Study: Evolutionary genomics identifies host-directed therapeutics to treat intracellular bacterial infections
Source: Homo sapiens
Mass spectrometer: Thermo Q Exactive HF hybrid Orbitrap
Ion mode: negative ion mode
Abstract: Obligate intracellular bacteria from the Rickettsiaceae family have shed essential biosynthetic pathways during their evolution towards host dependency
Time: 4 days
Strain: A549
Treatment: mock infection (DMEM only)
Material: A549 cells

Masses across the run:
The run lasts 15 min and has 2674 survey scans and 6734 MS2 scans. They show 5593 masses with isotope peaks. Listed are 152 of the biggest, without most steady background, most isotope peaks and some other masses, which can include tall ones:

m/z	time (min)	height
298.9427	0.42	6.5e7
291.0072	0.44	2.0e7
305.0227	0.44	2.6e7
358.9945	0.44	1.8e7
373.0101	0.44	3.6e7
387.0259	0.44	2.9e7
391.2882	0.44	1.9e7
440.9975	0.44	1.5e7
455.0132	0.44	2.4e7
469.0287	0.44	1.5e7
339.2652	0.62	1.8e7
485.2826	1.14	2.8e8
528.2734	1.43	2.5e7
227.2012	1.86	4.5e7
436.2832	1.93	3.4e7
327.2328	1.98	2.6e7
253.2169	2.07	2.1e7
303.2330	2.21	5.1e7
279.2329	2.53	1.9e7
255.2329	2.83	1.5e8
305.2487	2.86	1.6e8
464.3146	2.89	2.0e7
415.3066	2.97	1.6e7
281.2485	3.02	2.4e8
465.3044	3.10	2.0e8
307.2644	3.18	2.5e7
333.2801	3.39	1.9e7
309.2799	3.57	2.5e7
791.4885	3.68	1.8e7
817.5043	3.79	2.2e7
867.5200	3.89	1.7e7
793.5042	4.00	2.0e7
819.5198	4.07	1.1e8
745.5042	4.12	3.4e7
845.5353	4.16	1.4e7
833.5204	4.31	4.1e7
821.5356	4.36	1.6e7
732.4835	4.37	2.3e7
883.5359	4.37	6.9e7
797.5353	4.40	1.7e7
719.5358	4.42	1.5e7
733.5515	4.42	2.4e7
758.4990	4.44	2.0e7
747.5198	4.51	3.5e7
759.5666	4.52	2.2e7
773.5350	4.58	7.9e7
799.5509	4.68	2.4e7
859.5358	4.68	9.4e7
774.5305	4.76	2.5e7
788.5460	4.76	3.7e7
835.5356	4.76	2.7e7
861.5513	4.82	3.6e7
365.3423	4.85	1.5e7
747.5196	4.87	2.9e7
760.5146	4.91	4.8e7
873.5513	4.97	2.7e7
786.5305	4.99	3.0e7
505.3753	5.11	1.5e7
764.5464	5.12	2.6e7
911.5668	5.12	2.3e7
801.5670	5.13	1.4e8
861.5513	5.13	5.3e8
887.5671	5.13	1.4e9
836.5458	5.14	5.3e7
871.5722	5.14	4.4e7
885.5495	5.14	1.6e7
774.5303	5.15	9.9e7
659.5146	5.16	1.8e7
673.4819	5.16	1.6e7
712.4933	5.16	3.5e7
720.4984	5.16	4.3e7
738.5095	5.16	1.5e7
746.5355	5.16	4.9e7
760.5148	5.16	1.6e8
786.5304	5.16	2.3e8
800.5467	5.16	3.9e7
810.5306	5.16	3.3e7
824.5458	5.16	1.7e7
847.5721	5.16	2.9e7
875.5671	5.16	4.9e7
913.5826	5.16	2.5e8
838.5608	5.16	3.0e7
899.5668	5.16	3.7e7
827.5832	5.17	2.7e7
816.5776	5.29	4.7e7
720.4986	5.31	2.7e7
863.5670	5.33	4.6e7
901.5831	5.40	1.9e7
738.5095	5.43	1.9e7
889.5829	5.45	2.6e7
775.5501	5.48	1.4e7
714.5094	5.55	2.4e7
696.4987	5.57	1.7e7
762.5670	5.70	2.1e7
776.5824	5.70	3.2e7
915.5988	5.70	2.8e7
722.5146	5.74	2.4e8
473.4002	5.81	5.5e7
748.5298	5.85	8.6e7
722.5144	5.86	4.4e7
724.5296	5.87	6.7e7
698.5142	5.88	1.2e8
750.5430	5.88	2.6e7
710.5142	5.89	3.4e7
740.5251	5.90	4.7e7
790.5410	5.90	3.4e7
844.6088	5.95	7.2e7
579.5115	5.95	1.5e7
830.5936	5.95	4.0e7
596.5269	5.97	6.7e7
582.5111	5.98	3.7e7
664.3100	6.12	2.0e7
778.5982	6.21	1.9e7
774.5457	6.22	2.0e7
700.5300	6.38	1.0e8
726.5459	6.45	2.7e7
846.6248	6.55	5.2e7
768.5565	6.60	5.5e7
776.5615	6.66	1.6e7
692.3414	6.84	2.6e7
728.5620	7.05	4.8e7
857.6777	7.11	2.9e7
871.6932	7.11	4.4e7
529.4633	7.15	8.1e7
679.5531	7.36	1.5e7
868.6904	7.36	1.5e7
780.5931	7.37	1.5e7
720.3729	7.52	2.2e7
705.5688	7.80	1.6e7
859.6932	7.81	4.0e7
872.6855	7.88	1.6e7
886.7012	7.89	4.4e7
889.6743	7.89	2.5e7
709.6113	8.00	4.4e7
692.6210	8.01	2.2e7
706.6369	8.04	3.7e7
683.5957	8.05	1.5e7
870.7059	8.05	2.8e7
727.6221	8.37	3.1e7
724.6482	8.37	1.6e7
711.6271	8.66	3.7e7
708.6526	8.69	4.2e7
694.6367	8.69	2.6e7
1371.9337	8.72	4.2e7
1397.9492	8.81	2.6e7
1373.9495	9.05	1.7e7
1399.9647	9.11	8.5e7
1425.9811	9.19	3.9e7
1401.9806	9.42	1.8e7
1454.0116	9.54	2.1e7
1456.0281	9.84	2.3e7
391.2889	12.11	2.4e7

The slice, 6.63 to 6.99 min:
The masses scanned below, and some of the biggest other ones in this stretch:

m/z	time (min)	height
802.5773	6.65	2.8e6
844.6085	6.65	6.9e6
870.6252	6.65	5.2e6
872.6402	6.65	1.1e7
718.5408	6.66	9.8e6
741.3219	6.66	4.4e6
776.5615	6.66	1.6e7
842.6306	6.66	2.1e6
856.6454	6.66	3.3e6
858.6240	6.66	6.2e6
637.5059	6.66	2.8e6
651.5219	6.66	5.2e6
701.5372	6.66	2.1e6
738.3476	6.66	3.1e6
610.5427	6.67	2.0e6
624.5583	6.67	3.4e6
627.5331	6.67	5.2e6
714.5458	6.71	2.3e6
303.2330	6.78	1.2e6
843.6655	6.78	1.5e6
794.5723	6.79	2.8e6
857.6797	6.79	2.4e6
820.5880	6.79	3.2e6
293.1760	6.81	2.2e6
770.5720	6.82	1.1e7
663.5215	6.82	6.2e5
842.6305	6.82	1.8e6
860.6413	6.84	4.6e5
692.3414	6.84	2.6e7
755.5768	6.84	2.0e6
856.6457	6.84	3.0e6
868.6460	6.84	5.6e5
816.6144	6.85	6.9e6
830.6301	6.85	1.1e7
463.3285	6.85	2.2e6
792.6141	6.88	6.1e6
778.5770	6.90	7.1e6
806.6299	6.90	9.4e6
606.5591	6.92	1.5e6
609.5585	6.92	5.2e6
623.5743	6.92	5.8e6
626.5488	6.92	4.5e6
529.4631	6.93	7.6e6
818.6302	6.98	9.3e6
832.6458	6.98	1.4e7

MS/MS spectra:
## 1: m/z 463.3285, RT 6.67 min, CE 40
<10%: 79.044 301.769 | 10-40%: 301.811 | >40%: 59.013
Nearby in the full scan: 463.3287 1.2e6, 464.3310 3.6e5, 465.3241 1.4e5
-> Tentative composition C24H47O8-. This scan alone may not settle the call.

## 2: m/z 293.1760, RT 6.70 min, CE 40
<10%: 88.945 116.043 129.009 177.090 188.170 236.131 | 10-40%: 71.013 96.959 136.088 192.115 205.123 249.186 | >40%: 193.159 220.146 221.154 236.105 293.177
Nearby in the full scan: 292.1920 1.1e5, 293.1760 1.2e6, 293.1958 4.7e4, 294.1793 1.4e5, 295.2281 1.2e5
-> Losses from the precursor: CO2 to 249.186.

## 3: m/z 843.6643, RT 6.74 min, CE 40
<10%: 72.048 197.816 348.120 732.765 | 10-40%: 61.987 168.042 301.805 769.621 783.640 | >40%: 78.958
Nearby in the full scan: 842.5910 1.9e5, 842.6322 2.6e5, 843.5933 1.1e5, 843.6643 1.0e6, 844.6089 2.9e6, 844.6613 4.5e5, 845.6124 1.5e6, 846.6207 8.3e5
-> [M+HCOO]- of SM 41:2;O2, C46H91N2O6P (rule-based lipid annotation).
Assigned peaks: 168.042 C4H11NO4P-; 769.621 C44H86N2O6P-; 783.640 C45H88N2O6P-

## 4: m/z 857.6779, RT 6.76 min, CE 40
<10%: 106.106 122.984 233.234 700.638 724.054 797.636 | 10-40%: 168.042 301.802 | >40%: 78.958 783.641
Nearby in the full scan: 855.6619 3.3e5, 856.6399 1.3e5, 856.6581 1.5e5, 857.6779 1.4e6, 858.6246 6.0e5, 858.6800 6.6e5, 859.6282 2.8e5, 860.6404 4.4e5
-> Elutes with scan 3, and the two masses fit one molecule, C46H91N2O6P, as [M+HCOO]- there and [M+CH3COO]- here. That would make the ion C48H94N2O8P-.

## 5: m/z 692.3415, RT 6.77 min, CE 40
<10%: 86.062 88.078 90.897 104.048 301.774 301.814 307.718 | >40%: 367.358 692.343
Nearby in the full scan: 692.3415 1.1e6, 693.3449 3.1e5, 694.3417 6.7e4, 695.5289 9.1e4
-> Formula candidates: C32H55NO13P-, score 0.32.

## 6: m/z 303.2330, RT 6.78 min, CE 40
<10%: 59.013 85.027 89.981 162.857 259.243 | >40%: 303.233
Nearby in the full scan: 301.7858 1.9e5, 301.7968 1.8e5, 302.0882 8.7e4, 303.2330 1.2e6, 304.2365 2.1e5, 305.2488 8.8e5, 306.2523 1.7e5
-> Ion formula C20H31O2-; adduct and structure open. This scan alone may not settle the call.

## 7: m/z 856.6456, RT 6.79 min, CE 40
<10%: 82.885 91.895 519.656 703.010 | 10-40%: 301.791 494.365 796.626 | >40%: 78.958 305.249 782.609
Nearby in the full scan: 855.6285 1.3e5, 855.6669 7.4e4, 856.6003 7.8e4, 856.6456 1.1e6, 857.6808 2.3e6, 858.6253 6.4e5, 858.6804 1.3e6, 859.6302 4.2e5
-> Ion formula C48H91NO9P-; adduct and structure open. This scan alone may not settle the call.

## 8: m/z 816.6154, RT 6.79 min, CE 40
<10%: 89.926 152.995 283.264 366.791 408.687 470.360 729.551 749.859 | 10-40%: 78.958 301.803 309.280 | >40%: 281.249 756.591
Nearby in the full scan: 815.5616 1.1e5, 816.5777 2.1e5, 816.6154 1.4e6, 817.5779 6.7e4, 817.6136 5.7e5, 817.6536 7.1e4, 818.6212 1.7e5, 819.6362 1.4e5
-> Tentative composition C45H87NO9P-.
Assigned peaks: 152.995 C3H6O5P-; 281.249 C18H33O2-; 283.264 C18H35O2-; 309.280 C20H37O2-; 470.360 C23H53NO6P-; 756.591 C43H83NO7P-

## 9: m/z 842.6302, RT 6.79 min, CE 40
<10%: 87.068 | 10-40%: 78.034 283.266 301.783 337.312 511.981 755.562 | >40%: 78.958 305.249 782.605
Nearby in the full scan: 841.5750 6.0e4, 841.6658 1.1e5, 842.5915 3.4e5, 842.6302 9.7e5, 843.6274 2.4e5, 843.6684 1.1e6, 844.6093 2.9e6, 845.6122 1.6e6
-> A weak lead: PC O-38:3, C46H88NO7P, [M+HCOO]-.
Assigned peaks: 305.249 C20H33O2-; 337.312 C22H41O2-; 755.562 C46H78NO5P-•; 782.605 C45H85NO7P-

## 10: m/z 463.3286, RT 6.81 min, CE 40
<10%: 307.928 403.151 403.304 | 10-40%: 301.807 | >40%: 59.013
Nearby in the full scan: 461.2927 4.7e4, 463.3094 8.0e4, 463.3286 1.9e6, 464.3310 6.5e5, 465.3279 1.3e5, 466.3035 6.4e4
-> Tentative composition C24H47O8-. This scan alone may not settle the call.

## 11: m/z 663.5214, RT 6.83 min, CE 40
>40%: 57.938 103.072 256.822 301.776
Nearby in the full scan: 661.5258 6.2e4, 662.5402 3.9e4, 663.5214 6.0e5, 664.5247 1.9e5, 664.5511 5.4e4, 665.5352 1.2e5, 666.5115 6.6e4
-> Reads as inorganic or metal-containing ion.

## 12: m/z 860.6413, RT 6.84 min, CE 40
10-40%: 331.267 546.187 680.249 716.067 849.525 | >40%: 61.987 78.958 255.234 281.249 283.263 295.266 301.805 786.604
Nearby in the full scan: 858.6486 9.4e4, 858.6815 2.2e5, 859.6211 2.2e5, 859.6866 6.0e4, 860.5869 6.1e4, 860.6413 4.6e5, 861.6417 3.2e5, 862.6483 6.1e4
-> Ion formula C47H91NO10P-; adduct and structure open. This scan alone may not settle the call.

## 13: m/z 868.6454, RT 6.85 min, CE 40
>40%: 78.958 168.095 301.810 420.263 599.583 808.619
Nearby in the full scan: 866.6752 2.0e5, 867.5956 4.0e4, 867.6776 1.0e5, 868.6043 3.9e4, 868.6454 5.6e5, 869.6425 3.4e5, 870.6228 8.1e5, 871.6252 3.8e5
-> Tentative composition C49H91NO9P-.

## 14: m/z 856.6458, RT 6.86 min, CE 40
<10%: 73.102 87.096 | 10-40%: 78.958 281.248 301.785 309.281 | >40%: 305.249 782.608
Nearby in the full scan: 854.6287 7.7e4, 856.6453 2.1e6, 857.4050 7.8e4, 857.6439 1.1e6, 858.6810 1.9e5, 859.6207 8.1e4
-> Appears at about the same time as scan 9, and together they fit one molecule, C46H88NO7P, as [M+HCOO]- there and [M+CH3COO]- here. A weak lead: PC O-38:3, C46H88NO7P, [M+CH3COO]-.
Assigned peaks: 73.102 C5H13-; 281.248 C18H33O2-; 305.249 C20H33O2-; 782.608 C45H85NO7P-

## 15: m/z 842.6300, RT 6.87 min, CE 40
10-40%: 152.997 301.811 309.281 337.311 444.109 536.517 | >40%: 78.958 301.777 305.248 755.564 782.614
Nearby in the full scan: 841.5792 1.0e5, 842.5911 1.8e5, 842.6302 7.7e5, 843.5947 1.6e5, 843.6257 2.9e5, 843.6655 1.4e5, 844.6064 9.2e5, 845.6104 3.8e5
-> Tentative composition C47H89NO9P-. This scan alone may not settle the call.

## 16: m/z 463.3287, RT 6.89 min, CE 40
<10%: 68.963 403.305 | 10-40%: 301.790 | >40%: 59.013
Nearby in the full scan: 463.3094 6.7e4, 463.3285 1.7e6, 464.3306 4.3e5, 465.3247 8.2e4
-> Tentative composition C24H47O8-. This scan alone may not settle the call.

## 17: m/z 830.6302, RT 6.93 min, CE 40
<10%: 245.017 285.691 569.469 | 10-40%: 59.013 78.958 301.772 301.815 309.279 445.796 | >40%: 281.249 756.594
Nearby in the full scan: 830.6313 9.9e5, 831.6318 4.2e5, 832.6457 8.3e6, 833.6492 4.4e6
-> Ion C46H89NO9P-, likely [M+CH3COO]- of C44H86NO7P; structure open.

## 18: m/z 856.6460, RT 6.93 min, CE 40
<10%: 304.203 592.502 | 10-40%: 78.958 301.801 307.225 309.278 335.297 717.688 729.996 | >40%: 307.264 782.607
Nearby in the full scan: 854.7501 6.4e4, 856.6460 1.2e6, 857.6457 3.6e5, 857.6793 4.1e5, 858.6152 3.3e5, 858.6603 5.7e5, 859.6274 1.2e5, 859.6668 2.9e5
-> Appears at about the same time as scan 9, and the two masses fit one molecule, C46H88NO7P, as [M+HCOO]- there and [M+CH3COO]- here. Probably PC O-38:3, C46H88NO7P, as [M+CH3COO]-.
Assigned peaks: 78.958 O3P-; 307.264 C20H35O2-; 782.607 C45H85NO7P-

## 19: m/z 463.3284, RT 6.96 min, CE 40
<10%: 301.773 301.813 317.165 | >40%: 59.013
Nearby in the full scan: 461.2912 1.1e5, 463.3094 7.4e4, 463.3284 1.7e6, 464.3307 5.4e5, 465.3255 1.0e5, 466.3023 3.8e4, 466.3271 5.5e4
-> Tentative composition C24H47O8-. This scan alone may not settle the call.

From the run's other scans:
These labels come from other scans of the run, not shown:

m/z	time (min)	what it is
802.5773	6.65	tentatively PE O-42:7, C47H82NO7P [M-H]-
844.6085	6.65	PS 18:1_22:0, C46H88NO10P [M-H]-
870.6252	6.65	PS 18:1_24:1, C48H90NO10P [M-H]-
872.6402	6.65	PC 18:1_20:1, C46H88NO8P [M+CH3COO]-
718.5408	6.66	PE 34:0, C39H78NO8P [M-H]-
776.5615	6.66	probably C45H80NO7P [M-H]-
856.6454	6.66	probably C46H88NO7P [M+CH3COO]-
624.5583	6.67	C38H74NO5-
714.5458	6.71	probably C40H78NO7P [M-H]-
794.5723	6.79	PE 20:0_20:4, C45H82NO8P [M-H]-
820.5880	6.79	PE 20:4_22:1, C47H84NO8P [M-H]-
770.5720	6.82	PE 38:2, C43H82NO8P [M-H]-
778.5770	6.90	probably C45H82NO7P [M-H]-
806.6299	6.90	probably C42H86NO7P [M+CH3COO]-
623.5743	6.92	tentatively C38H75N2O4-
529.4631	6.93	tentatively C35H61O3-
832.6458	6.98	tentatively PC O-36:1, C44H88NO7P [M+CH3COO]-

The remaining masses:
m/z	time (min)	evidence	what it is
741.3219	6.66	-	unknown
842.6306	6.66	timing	probably [M+HCOO]- of the molecule that gives 856.6454 (C46H88NO7P)
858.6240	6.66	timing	probably [M+HCOO]- of the molecule that gives 872.6402 (PC 18:1_20:1)
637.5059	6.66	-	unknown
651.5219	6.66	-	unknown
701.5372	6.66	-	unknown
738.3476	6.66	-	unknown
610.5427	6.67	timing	probably [M+HCOO]- of the molecule that gives 624.5583 (C36H71NO3)
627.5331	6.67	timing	probably [M+NO3]- of the molecule that gives 624.5583 (C36H71NO3)
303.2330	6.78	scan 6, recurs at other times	probably C20H31O2- (perhaps background, or a peak's tail)
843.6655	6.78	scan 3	SM 41:2;O2, C46H91N2O6P [M+HCOO]-
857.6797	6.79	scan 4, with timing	probably [M+CH3COO]- of the molecule that gives 843.6655 (SM 41:2;O2)
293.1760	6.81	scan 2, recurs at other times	unknown (perhaps background, or a peak's tail)
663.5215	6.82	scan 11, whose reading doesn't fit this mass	unknown
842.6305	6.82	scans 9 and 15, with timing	probably [M+HCOO]- of the molecule that gives 856.6457 (likely PC O-38:3)
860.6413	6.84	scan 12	probably C47H91NO10P-
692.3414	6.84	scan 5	unknown
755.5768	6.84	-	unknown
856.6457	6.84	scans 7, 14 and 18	likely PC O-38:3, C46H88NO7P [M+CH3COO]-
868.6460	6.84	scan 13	tentatively C49H91NO9P-
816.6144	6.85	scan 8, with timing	probably [M+HCOO]- of the molecule that gives 830.6301 (C44H86NO7P)
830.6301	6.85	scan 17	probably C44H86NO7P [M+CH3COO]-
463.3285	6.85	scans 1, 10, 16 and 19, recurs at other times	tentatively C24H47O8- (perhaps background, or a peak's tail)
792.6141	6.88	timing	probably [M+HCOO]- of the molecule that gives 806.6299 (C42H86NO7P)
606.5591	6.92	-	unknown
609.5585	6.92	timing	probably [M+HCOO]- of the molecule that gives 623.5743 (tentatively C36H72N2O2)
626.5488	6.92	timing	probably [M+NO3]- of the molecule that gives 623.5743 (tentatively C36H72N2O2)
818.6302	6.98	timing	probably [M+HCOO]- of the molecule that gives 832.6458 (tentatively PC O-36:1)

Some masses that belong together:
- At 6.65 min, 2 masses probably come from one molecule, PC 18:1_20:1 (C46H88NO8P): 872.6402 [M+CH3COO]- and 858.6240 [M+HCOO]-.
- At 6.66 min, 2 masses probably come from one molecule, C46H88NO7P: 856.6454 [M+CH3COO]- and 842.6306 [M+HCOO]-.
- At 6.67 min, 3 masses probably come from one molecule, C36H71NO3: 624.5583 [M+CH3COO]-, 610.5427 [M+HCOO]- and 627.5331 [M+NO3]-.
- At 6.78 min, 2 masses probably come from one molecule, SM 41:2;O2 (C46H91N2O6P): 843.6655 [M+HCOO]- and 857.6797 [M+CH3COO]-.
- At 6.84 min, 2 masses probably come from one molecule, likely PC O-38:3 (C46H88NO7P): 856.6457 [M+CH3COO]- and 842.6305 [M+HCOO]-.
- At 6.85 min, 2 masses probably come from one molecule, C44H86NO7P: 830.6301 [M+CH3COO]- and 816.6144 [M+HCOO]-.
- At 6.90 min, 2 masses probably come from one molecule, C42H86NO7P: 806.6299 [M+CH3COO]- and 792.6141 [M+HCOO]-.
- At 6.92 min, 3 masses probably come from one molecule, C36H72N2O2: 623.5743 [M+CH3COO]-, 609.5585 [M+HCOO]- and 626.5488 [M+NO3]-.
- At 6.98 min, 2 masses probably come from one molecule, tentatively PC O-36:1 (C44H88NO7P): 832.6458 [M+CH3COO]- and 818.6302 [M+HCOO]-.